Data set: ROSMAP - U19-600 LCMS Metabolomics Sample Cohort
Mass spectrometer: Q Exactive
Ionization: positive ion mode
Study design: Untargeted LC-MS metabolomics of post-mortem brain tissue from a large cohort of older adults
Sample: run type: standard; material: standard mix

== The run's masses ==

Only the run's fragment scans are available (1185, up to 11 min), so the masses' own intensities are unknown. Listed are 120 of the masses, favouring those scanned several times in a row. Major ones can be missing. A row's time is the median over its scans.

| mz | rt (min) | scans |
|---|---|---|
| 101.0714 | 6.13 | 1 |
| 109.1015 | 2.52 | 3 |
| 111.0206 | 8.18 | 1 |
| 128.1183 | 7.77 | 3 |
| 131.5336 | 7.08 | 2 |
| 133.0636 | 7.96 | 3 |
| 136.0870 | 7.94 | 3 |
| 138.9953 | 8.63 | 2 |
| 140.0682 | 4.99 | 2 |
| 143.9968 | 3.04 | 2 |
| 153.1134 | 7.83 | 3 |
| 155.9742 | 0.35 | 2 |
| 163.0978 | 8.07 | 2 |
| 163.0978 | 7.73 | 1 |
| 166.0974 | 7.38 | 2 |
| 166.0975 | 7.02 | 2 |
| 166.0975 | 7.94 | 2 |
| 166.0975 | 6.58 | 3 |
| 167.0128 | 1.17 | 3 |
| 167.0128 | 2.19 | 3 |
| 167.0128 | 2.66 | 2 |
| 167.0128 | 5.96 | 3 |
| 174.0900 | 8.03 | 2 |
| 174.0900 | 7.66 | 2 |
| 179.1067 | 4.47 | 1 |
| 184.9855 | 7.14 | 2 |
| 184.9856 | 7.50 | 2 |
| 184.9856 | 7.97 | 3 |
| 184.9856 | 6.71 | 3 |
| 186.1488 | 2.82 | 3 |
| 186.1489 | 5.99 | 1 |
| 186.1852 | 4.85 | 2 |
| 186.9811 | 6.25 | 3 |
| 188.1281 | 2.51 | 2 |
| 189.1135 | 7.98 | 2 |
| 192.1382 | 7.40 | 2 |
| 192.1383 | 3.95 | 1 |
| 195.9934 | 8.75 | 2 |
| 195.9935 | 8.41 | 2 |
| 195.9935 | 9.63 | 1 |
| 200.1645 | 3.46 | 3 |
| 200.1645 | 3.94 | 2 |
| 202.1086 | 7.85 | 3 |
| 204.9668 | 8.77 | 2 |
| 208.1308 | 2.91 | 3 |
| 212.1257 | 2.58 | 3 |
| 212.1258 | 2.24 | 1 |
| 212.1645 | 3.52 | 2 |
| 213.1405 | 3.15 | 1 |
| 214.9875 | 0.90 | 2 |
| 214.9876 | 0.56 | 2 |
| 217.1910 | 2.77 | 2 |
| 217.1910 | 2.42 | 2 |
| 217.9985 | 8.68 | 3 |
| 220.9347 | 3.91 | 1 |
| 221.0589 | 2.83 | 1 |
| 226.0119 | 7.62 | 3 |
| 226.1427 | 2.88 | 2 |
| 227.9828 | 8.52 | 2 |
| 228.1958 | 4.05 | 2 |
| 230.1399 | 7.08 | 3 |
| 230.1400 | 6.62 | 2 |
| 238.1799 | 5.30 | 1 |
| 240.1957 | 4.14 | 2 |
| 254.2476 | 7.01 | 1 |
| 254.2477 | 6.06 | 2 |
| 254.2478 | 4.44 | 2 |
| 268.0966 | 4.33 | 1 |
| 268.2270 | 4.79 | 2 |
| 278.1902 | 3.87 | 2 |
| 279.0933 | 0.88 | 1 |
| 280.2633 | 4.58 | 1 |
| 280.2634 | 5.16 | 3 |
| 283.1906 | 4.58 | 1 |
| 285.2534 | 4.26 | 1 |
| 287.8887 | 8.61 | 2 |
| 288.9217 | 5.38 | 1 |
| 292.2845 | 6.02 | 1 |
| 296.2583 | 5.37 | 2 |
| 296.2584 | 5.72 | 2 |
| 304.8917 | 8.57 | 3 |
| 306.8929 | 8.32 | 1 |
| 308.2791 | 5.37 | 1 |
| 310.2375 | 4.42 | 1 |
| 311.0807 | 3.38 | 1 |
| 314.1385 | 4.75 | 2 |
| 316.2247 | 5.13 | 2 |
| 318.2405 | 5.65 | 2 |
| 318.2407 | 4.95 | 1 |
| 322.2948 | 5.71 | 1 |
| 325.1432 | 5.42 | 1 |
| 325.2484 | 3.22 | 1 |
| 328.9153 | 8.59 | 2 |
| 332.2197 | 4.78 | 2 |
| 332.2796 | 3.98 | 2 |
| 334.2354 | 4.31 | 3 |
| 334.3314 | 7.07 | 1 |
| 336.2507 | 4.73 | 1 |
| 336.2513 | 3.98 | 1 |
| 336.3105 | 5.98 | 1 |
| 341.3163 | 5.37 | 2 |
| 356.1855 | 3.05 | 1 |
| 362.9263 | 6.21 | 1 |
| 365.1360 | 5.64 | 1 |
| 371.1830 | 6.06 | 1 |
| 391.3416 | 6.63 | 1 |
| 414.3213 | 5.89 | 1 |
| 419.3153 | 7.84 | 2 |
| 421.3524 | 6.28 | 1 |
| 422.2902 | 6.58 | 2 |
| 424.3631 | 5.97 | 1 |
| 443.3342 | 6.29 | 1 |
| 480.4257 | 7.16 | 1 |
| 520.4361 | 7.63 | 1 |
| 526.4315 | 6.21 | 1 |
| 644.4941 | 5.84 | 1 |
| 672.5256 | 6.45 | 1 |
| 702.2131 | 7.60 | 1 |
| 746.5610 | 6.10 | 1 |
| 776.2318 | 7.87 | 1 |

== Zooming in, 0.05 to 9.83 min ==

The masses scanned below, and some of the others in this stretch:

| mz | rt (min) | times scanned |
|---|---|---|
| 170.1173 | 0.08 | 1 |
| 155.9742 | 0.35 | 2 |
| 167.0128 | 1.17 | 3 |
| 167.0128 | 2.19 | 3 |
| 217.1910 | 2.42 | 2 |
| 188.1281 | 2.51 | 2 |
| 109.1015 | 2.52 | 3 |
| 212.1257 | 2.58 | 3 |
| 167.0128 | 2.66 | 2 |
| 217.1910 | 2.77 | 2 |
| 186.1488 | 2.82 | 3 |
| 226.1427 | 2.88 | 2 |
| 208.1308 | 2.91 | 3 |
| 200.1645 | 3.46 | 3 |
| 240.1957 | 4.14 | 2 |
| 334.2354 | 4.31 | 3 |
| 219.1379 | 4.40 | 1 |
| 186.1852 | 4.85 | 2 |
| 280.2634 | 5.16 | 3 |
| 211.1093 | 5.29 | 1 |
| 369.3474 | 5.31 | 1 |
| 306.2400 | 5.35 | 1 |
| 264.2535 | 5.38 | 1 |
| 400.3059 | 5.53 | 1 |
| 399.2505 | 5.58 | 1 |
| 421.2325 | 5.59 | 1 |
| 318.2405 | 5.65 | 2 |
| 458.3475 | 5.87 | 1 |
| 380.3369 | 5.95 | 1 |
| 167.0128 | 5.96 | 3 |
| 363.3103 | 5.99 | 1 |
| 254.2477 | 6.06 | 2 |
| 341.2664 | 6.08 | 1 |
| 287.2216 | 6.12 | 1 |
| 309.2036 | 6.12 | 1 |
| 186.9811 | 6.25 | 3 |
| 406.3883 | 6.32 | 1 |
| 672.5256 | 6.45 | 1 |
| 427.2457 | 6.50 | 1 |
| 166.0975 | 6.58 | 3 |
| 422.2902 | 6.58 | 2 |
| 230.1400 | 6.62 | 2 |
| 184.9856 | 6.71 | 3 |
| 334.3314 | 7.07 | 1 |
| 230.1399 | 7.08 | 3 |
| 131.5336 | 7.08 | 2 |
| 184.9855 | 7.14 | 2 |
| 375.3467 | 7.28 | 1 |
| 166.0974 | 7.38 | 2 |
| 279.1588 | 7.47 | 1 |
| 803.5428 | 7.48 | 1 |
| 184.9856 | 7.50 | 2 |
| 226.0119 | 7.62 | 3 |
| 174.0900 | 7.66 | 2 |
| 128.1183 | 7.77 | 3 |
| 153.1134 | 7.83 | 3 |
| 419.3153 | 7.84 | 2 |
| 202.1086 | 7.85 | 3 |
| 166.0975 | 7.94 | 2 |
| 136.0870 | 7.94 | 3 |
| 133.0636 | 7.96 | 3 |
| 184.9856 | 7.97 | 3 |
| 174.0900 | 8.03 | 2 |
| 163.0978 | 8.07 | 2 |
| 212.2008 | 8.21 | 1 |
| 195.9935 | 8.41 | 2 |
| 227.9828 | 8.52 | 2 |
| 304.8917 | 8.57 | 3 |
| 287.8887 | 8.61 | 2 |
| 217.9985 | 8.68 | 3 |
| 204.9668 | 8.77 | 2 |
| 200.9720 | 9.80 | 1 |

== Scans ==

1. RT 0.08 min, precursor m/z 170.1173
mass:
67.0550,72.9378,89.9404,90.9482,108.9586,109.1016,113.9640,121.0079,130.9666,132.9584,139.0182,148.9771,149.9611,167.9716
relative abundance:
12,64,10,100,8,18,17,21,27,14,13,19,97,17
Ion formula probably C9H16NO2+. Some main peaks are unassigned, so the spectrum may be mixed.

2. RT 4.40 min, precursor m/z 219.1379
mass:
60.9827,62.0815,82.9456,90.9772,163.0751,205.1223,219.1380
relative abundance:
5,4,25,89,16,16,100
Ion formula C14H19O2+; adduct and structure open. This scan alone may not settle the call.

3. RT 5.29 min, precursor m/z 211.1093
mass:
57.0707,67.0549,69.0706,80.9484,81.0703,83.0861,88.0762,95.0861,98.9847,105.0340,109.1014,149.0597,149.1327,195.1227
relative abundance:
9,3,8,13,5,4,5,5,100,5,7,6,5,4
C8H20O4P+; most likely C8H19O4P as [M+H]+. No structure assigned. Class: Organic phosphoric acids and derivatives.
Assigned peaks:
- 57.0707 = C4H9+
- 69.0706 = C5H9+
- 81.0703 = C6H9+
- 83.0861 = C6H11+
- 95.0861 = C7H11+
- 98.9847 = H4O4P+
- 109.1014 = C8H13+
Possible structures for C8H19O4P [M+H]+ (probability):
- Di-n-butyl phosphate, CCCCOP(=O)(O)OCCCC (0.29)
- 2-Ethylhexyl dihydrogen phosphate, CCCCC(CC)COP(=O)(O)O (0.04)
- Octyl dihydrogen phosphate, CCCCCCCCOP(=O)(O)O (0.03)
- other (0.64)

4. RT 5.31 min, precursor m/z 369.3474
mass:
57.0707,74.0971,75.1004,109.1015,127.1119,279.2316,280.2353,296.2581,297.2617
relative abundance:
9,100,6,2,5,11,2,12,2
Ion formula C22H45N2O2+; adduct and structure open.
Assigned peaks:
- 57.0707 = C4H9+
- 74.0971 = C4H12N+
- 127.1119 = C8H15O+
- 296.2581 = C18H34NO2+ loss of C4H11N

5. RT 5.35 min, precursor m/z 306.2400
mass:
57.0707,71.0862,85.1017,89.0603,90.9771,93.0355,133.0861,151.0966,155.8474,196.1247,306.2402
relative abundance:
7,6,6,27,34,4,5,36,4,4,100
Ion formula C17H33NNaO2+; adduct and structure open. This ion alone may not settle the call.
Assigned peaks:
- 57.0707 = C4H9+
- 71.0862 = C5H11+
- 85.1017 = C6H13+
- 306.2402 = C17H33NNaO2+ (precursor)

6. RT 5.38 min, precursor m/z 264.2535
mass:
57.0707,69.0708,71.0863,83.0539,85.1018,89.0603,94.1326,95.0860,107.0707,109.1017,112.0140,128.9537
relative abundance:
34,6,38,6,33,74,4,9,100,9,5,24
C14H34NO3+; most likely C14H30O3 as [M+NH4]+. No structure assigned.
Assigned peaks:
- 57.0707 = C4H9+
- 69.0708 = C5H9+
- 71.0863 = C5H11+
- 85.1018 = C6H13+
- 95.0860 = C7H11+
- 107.0707 = C4H11O3+
- 109.1017 = C8H13+
Possible structures for C14H30O3 [M+NH4]+ (probability):
- 2-(2-decoxyethoxy)ethanol, CCCCCCCCCCOCCOCCO (0.24)
- 2-[2-(8-methylnonoxy)ethoxy]ethanol, CC(C)CCCCCCCOCCOCCO (0.08)
- 2-[2-(7-methylnonoxy)ethoxy]ethanol, CCC(C)CCCCCCOCCOCCO (0.04)
- other (0.64)

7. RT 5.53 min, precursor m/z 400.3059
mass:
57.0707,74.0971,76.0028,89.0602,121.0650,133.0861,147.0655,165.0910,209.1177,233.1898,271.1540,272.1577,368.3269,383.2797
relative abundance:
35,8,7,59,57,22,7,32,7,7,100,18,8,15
Ion formula C22H42NO5+; adduct and structure open. Class: Benzene and substituted derivatives.
Assigned peaks:
- 57.0707 = C4H9+
- 121.0650 = C8H9O+
- 147.0655 = C6H11O4+
- 165.0910 = C10H13O2+
- 209.1177 = C12H17O3+
- 271.1540 = C14H23O5+
- 383.2797 = C22H39O5+ loss of NH3

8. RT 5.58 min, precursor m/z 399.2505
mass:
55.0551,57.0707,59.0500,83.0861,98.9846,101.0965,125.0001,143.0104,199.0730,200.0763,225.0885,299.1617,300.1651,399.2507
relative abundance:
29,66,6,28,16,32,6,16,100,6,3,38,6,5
Best structure, with high confidence: Tri(butoxyethyl)phosphate, CCCCOCCOP(=O)(OCCOCCCC)OCCOCCCC (C18H39O7P, [M+H]+). Class: Organic phosphoric acids and derivatives.
Assigned peaks:
- 55.0551 = C4H7+
- 57.0707 = C4H9+ (piece *CCCC)
- 59.0500 = C3H7O+
- 83.0861 = C6H11+
- 98.9846 = H4O4P+
- 101.0965 = C6H13O+ (piece *CCOCCCC)
- 125.0001 = C2H6O4P+
- 143.0104 = C2H8O5P+
- 199.0730 = C6H16O5P+
- 299.1617 = C12H28O6P+ (piece *OP(=O)(OCCOCCCC)OCCOCCCC)
- 399.2507 = C18H40O7P+ (precursor)
Possible structures for C18H39O7P [M+H]+ (probability):
- Tri(butoxyethyl)phosphate, CCCCOCCOP(=O)(OCCOCCCC)OCCOCCCC (0.97)
- other (0.03)

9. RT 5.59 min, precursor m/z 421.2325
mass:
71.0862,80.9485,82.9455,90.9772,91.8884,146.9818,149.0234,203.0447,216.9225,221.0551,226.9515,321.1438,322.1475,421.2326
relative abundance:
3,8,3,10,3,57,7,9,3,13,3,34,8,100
Comes out with scan 8, and together they fit one molecule, C18H39O7P, as [M+H]+ there and [M+Na]+ here. So this ion is probably C18H39NaO7P+.
Assigned peaks:
- 71.0862 = C5H11+
- 146.9818 = C2H5NaO4P+
- 203.0447 = C6H13NaO4P+
- 221.0551 = C6H15NaO5P+
- 321.1438 = C12H27NaO6P+
- 421.2326 = C18H39NaO7P+ (precursor)
Possible structures for C18H39O7P [M+Na]+ (probability):
- Tri(butoxyethyl)phosphate, CCCCOCCOP(=O)(OCCOCCCC)OCCOCCCC (0.16)
- other (0.84)

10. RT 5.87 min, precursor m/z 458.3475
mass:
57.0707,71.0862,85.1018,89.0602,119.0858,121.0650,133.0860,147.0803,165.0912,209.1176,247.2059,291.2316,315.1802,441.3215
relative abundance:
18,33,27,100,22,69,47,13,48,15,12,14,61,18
Ion formula C25H48NO6+; adduct and structure open. Class: Benzene and substituted derivatives.
Assigned peaks:
- 57.0707 = C4H9+
- 71.0862 = C5H11+
- 85.1018 = C6H13+
- 119.0858 = C9H11+
- 121.0650 = C8H9O+
- 147.0803 = C10H11O+
- 165.0912 = C10H13O2+
- 209.1176 = C12H17O3+
- 247.2059 = C17H27O+
- 315.1802 = C16H27O6+
- 441.3215 = C25H45O6+ loss of NH3

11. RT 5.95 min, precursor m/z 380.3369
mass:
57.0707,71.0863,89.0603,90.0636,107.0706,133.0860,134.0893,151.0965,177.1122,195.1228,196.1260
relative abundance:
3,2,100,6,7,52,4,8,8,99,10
Tentatively 3,6,9,12-Tetraoxatetracosan-1-ol, CCCCCCCCCCCCOCCOCCOCCOCCO or a related isomer (C20H42O5, [M+NH4]+). Class: Organooxygen compounds.
Assigned peaks:
- 107.0706 = C4H11O3+
- 151.0965 = C6H15O4+
- 195.1228 = C8H19O5+

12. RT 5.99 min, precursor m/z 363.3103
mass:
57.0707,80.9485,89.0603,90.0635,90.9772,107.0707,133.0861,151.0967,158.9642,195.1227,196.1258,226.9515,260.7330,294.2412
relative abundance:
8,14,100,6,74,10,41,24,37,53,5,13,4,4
Comes out with scan 11, and together they fit one molecule, C20H42O5, as [M+NH4]+ there and [M+H]+ here. So this ion is probably C20H43O5+.
Assigned peaks:
- 57.0707 = C4H9+
- 107.0707 = C4H11O3+
- 151.0967 = C6H15O4+
- 195.1227 = C8H19O5+

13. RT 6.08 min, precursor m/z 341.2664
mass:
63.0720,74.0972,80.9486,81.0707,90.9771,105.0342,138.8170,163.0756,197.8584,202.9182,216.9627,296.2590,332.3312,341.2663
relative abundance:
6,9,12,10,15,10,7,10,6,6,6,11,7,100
Ion formula C18H38NaO4+; adduct and structure open. This ion alone may not settle the call.

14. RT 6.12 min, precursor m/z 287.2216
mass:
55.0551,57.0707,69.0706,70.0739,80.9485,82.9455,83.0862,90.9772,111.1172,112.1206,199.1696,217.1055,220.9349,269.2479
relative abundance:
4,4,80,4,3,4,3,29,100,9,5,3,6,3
[M+H]+ of C16H30O4, probably 2,2,4-Trimethyl-1,3-pentadienol diisobutyrate, CC(C)C(=O)OCC(C)(C)C(OC(=O)C(C)C)C(C)C. Class: Carboxylic acids and derivatives.
Assigned peaks:
- 57.0707 = C4H9+
- 69.0706 = C5H9+
- 111.1172 = C8H15+
- 199.1696 = C12H23O2+ loss of C4H8O2
Possible structures for C16H30O4 [M+H]+ (probability):
- 2,2,4-Trimethyl-1,3-pentadienol diisobutyrate, CC(C)C(=O)OCC(C)(C)C(OC(=O)C(C)C)C(C)C (0.78)
- 2,4,4-trimethylpentane-1,3-diyl bis(2-methylpropanoate), CC(C)C(=O)OCC(C)C(OC(=O)C(C)C)C(C)(C)C (0.05)
- other (0.17)

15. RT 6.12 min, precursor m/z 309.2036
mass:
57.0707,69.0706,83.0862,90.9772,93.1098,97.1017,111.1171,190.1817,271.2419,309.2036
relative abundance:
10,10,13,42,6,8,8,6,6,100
Appears at about the same time as scan 14, and the two masses fit one molecule, C16H30O4, as [M+H]+ there and [M+Na]+ here. So this ion is probably C16H30NaO4+.

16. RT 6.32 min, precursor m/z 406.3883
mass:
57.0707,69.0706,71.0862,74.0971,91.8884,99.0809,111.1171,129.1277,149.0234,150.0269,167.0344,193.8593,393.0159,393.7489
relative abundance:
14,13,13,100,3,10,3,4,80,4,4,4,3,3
Small ions: 99.0809 C6H11O+, 74.0971 C4H12N+, 71.0862 C5H11+. Formula: undetermined. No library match.

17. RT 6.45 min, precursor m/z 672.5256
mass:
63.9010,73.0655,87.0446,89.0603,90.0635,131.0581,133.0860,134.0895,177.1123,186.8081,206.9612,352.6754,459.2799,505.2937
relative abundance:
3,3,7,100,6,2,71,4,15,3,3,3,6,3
C34H74NO11+; most likely C34H70O11 as [M+NH4]+. No structure assigned. Class: Organooxygen compounds.
Assigned peaks:
- 87.0446 = C4H7O2+
- 89.0603 = C4H9O2+
- 133.0860 = C6H13O3+
- 177.1123 = C8H17O4+
- 459.2799 = C20H43O11+
Possible structures for C34H70O11 [M+NH4]+ (probability):
- CCCCCCCCCCCCCCOCCOCCOCCOCCOCCOCCOCCOCCOCCOCCO (0.28)
- CCCCCCCCCCCCC(C)OCCOCCOCCOCCOCCOCCOCCOCCOCCOCCO (in silico) (0.05)
- other (0.67)

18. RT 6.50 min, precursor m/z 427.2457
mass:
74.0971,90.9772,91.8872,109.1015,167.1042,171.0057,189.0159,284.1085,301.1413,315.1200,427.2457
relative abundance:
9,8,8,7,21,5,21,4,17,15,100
C24H36NaO5+; most likely C24H36O5 as [M+Na]+. No structure assigned. Class: Benzene and substituted derivatives.
Assigned peaks:
- 109.1015 = C8H13+
- 167.1042 = C8H16NaO2+
- 189.0159 = C8H6NaO4+
- 301.1413 = C16H22NaO4+
- 315.1200 = C16H20NaO5+
- 427.2457 = C24H36NaO5+ (precursor)
Possible structures for C24H36O5 [M+Na]+ (probability):
- CCCCC(CC)COC(=O)c1ccccc1C(=O)OCC(CC)CCC(C)=O (in silico) (0.08)
- 2-O-octanoyl 1-O-octyl benzene-1,2-dicarboxylate, CCCCCCCCOC(=O)c1ccccc1C(=O)OC(=O)CCCCCCC (0.05)
- other (0.87)

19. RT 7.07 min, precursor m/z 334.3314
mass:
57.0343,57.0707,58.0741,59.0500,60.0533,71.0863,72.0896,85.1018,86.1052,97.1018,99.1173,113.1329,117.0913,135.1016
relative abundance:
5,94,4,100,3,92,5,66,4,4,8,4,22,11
C19H44NO3+; most likely C19H40O3 as [M+NH4]+. No structure assigned.
Assigned peaks:
- 57.0343 = C3H5O+
- 57.0707 = C4H9+
- 59.0500 = C3H7O+
- 71.0863 = C5H11+
- 85.1018 = C6H13+
- 97.1018 = C7H13+
- 99.1173 = C7H15+
- 113.1329 = C8H17+
- 117.0913 = C6H13O2+
- 135.1016 = C6H15O3+

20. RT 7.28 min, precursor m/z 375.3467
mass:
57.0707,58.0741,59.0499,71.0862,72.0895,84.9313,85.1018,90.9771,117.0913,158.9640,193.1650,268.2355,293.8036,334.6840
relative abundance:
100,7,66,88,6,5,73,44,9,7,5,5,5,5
C22H47O4+; most likely C22H46O4 as [M+H]+. No structure assigned.
Assigned peaks:
- 57.0707 = C4H9+
- 59.0499 = C3H7O+
- 71.0862 = C5H11+
- 85.1018 = C6H13+
- 117.0913 = C6H13O2+
Possible structures for C22H46O4 [M+H]+ (probability):
- 2-[2-[2-(11-methyldodecoxy)propoxy]propoxy]propan-1-ol, CC(C)CCCCCCCCCCOC(C)COC(C)COC(C)CO (0.09)
- CCCCCCCCCCCCCOCC(C)OCC(C)OCC(C)O (in silico) (0.07)
- other (0.84)

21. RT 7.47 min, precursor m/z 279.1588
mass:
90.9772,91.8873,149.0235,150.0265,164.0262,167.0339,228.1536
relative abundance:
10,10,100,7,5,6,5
C16H23O4+; most likely C16H22O4 as [M+H]+. No structure assigned. Class: Benzene and substituted derivatives.
Assigned peaks:
- 149.0235 = C8H5O3+
- 167.0339 = C8H7O4+

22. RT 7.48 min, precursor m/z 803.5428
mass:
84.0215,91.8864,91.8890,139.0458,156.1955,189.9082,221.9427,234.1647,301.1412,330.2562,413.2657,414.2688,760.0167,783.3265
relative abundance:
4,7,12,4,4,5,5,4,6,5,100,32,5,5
Ion formula probably C48H76NaO8+.
Assigned peaks:
- 301.1412 = C16H22NaO4+
- 413.2657 = C24H38NaO4+

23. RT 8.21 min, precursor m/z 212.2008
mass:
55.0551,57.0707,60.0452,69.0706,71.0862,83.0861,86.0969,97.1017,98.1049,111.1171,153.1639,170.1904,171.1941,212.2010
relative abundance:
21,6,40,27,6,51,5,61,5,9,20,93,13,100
Ion formula C13H26NO+; adduct and structure open.
Assigned peaks:
- 55.0551 = C4H7+
- 57.0707 = C4H9+
- 60.0452 = C2H6NO+
- 69.0706 = C5H9+
- 71.0862 = C5H11+
- 83.0861 = C6H11+
- 86.0969 = C5H12N+
- 97.1017 = C7H13+
- 111.1171 = C8H15+
- 153.1639 = C11H21+ loss of C2H5NO
- 170.1904 = C11H24N+ loss of C2H2O
- 212.2010 = C13H26NO+ (precursor)

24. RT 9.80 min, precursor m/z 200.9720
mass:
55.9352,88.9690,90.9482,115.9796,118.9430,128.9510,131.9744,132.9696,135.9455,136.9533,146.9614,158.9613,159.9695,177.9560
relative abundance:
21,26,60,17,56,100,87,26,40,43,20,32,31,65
Reads as inorganic or metal-containing ion.

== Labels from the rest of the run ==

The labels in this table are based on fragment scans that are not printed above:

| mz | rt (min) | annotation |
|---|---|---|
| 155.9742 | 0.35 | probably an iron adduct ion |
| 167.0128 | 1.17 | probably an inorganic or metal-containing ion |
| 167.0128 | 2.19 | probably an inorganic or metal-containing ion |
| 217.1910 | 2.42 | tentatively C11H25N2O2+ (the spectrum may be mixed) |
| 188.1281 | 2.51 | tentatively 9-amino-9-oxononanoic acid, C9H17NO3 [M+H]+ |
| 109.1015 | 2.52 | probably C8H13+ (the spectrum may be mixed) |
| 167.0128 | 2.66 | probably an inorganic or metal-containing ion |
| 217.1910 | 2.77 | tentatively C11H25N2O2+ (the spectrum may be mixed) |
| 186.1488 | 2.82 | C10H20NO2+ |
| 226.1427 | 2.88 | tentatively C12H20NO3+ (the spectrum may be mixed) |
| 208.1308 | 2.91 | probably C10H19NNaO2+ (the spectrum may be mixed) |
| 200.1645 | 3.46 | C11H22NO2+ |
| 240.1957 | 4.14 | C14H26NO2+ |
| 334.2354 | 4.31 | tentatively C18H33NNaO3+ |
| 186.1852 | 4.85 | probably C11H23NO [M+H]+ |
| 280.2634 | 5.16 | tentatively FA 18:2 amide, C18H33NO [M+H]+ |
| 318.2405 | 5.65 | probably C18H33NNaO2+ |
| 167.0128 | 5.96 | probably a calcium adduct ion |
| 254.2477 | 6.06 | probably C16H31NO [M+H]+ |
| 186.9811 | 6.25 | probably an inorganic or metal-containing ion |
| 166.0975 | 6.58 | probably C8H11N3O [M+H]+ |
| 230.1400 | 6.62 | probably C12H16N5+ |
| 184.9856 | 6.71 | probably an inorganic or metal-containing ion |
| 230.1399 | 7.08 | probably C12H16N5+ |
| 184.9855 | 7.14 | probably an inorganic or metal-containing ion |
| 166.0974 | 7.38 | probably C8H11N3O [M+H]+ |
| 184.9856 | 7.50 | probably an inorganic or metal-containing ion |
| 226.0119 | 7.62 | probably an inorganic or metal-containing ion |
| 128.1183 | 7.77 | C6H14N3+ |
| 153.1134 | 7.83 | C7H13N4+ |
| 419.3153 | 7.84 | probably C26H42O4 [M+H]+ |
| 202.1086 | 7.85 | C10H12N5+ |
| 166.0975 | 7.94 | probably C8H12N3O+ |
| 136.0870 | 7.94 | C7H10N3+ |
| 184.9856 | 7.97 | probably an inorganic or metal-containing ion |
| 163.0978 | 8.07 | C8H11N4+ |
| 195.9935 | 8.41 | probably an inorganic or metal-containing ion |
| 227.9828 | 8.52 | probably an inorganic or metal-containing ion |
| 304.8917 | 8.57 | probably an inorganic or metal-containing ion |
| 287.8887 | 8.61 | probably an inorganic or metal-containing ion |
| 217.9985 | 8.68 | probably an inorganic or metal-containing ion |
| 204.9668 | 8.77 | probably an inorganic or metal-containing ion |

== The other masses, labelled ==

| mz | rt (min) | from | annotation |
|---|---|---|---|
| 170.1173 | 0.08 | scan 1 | tentatively C9H16NO2+ (the spectrum may be mixed) |
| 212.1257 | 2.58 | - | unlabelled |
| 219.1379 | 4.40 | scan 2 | probably C14H19O2+ |
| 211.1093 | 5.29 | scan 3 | probably C8H19O4P [M+H]+ |
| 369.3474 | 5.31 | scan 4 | C22H45N2O2+ |
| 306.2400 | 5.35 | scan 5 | probably C17H33NNaO2+ |
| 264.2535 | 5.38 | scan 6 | probably C14H30O3 [M+NH4]+ |
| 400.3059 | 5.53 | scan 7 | C22H42NO5+ |
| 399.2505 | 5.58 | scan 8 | Tri(butoxyethyl)phosphate, C18H39O7P [M+H]+, usually a lab contaminant |
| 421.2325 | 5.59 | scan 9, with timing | probably [M+Na]+ of the molecule that gives 399.2505 (Tri(butoxyethyl)phosphate), usually a lab contaminant |
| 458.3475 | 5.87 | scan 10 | C25H48NO6+ |
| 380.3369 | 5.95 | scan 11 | tentatively 3,6,9,12-Tetraoxatetracosan-1-ol or an isomer, C20H42O5 [M+NH4]+, usually a lab contaminant |
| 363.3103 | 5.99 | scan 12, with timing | probably [M+H]+ of the molecule that gives 380.3369 (tentatively 3,6,9,12-Tetraoxatetracosan-1-ol or an isomer), usually a lab contaminant |
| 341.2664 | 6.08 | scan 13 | probably C18H38NaO4+ |
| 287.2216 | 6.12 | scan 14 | likely 2,2,4-Trimethyl-1,3-pentadienol diisobutyrate, C16H30O4 [M+H]+, usually a lab contaminant |
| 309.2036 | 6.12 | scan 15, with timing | probably [M+Na]+ of the molecule that gives 287.2216 (C16H30O4), usually a lab contaminant |
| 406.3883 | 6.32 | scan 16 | unlabelled |
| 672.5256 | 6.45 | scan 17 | probably C34H70O11 [M+NH4]+, in a PEG-type series, so probably a contaminant |
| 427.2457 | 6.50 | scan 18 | probably C24H36O5 [M+Na]+ |
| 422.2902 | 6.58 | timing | probably [M+NH4]+ of the molecule that gives 427.2457 (C24H36O5) |
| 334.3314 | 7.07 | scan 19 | probably C19H40O3 [M+NH4]+ |
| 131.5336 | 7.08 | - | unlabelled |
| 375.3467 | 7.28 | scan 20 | probably C22H46O4 [M+H]+ |
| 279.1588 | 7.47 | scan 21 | probably C16H22O4 [M+H]+ |
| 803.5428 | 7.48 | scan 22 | tentatively C48H76NaO8+ |
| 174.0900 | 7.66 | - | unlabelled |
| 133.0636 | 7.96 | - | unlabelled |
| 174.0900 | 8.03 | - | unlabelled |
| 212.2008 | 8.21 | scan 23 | C13H26NO+ |
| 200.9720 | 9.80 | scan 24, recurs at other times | probably an inorganic or metal-containing ion (perhaps background, or a peak's tail) |

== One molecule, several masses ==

- At 5.58 min, 2 masses probably come from one molecule, Tri(butoxyethyl)phosphate (C18H39O7P), usually a lab contaminant: 399.2505 [M+H]+ and 421.2325 [M+Na]+.
- At 5.95 min, 2 masses probably come from one molecule, tentatively 3,6,9,12-Tetraoxatetracosan-1-ol or an isomer (C20H42O5), usually a lab contaminant: 380.3369 [M+NH4]+ and 363.3103 [M+H]+.
- At 6.12 min, 2 masses probably come from one molecule, likely 2,2,4-Trimethyl-1,3-pentadienol diisobutyrate (C16H30O4), usually a lab contaminant: 287.2216 [M+H]+ and 309.2036 [M+Na]+.
- At 6.50 min, 2 masses probably come from one molecule, C24H36O5: 427.2457 [M+Na]+ and 422.2902 [M+NH4]+.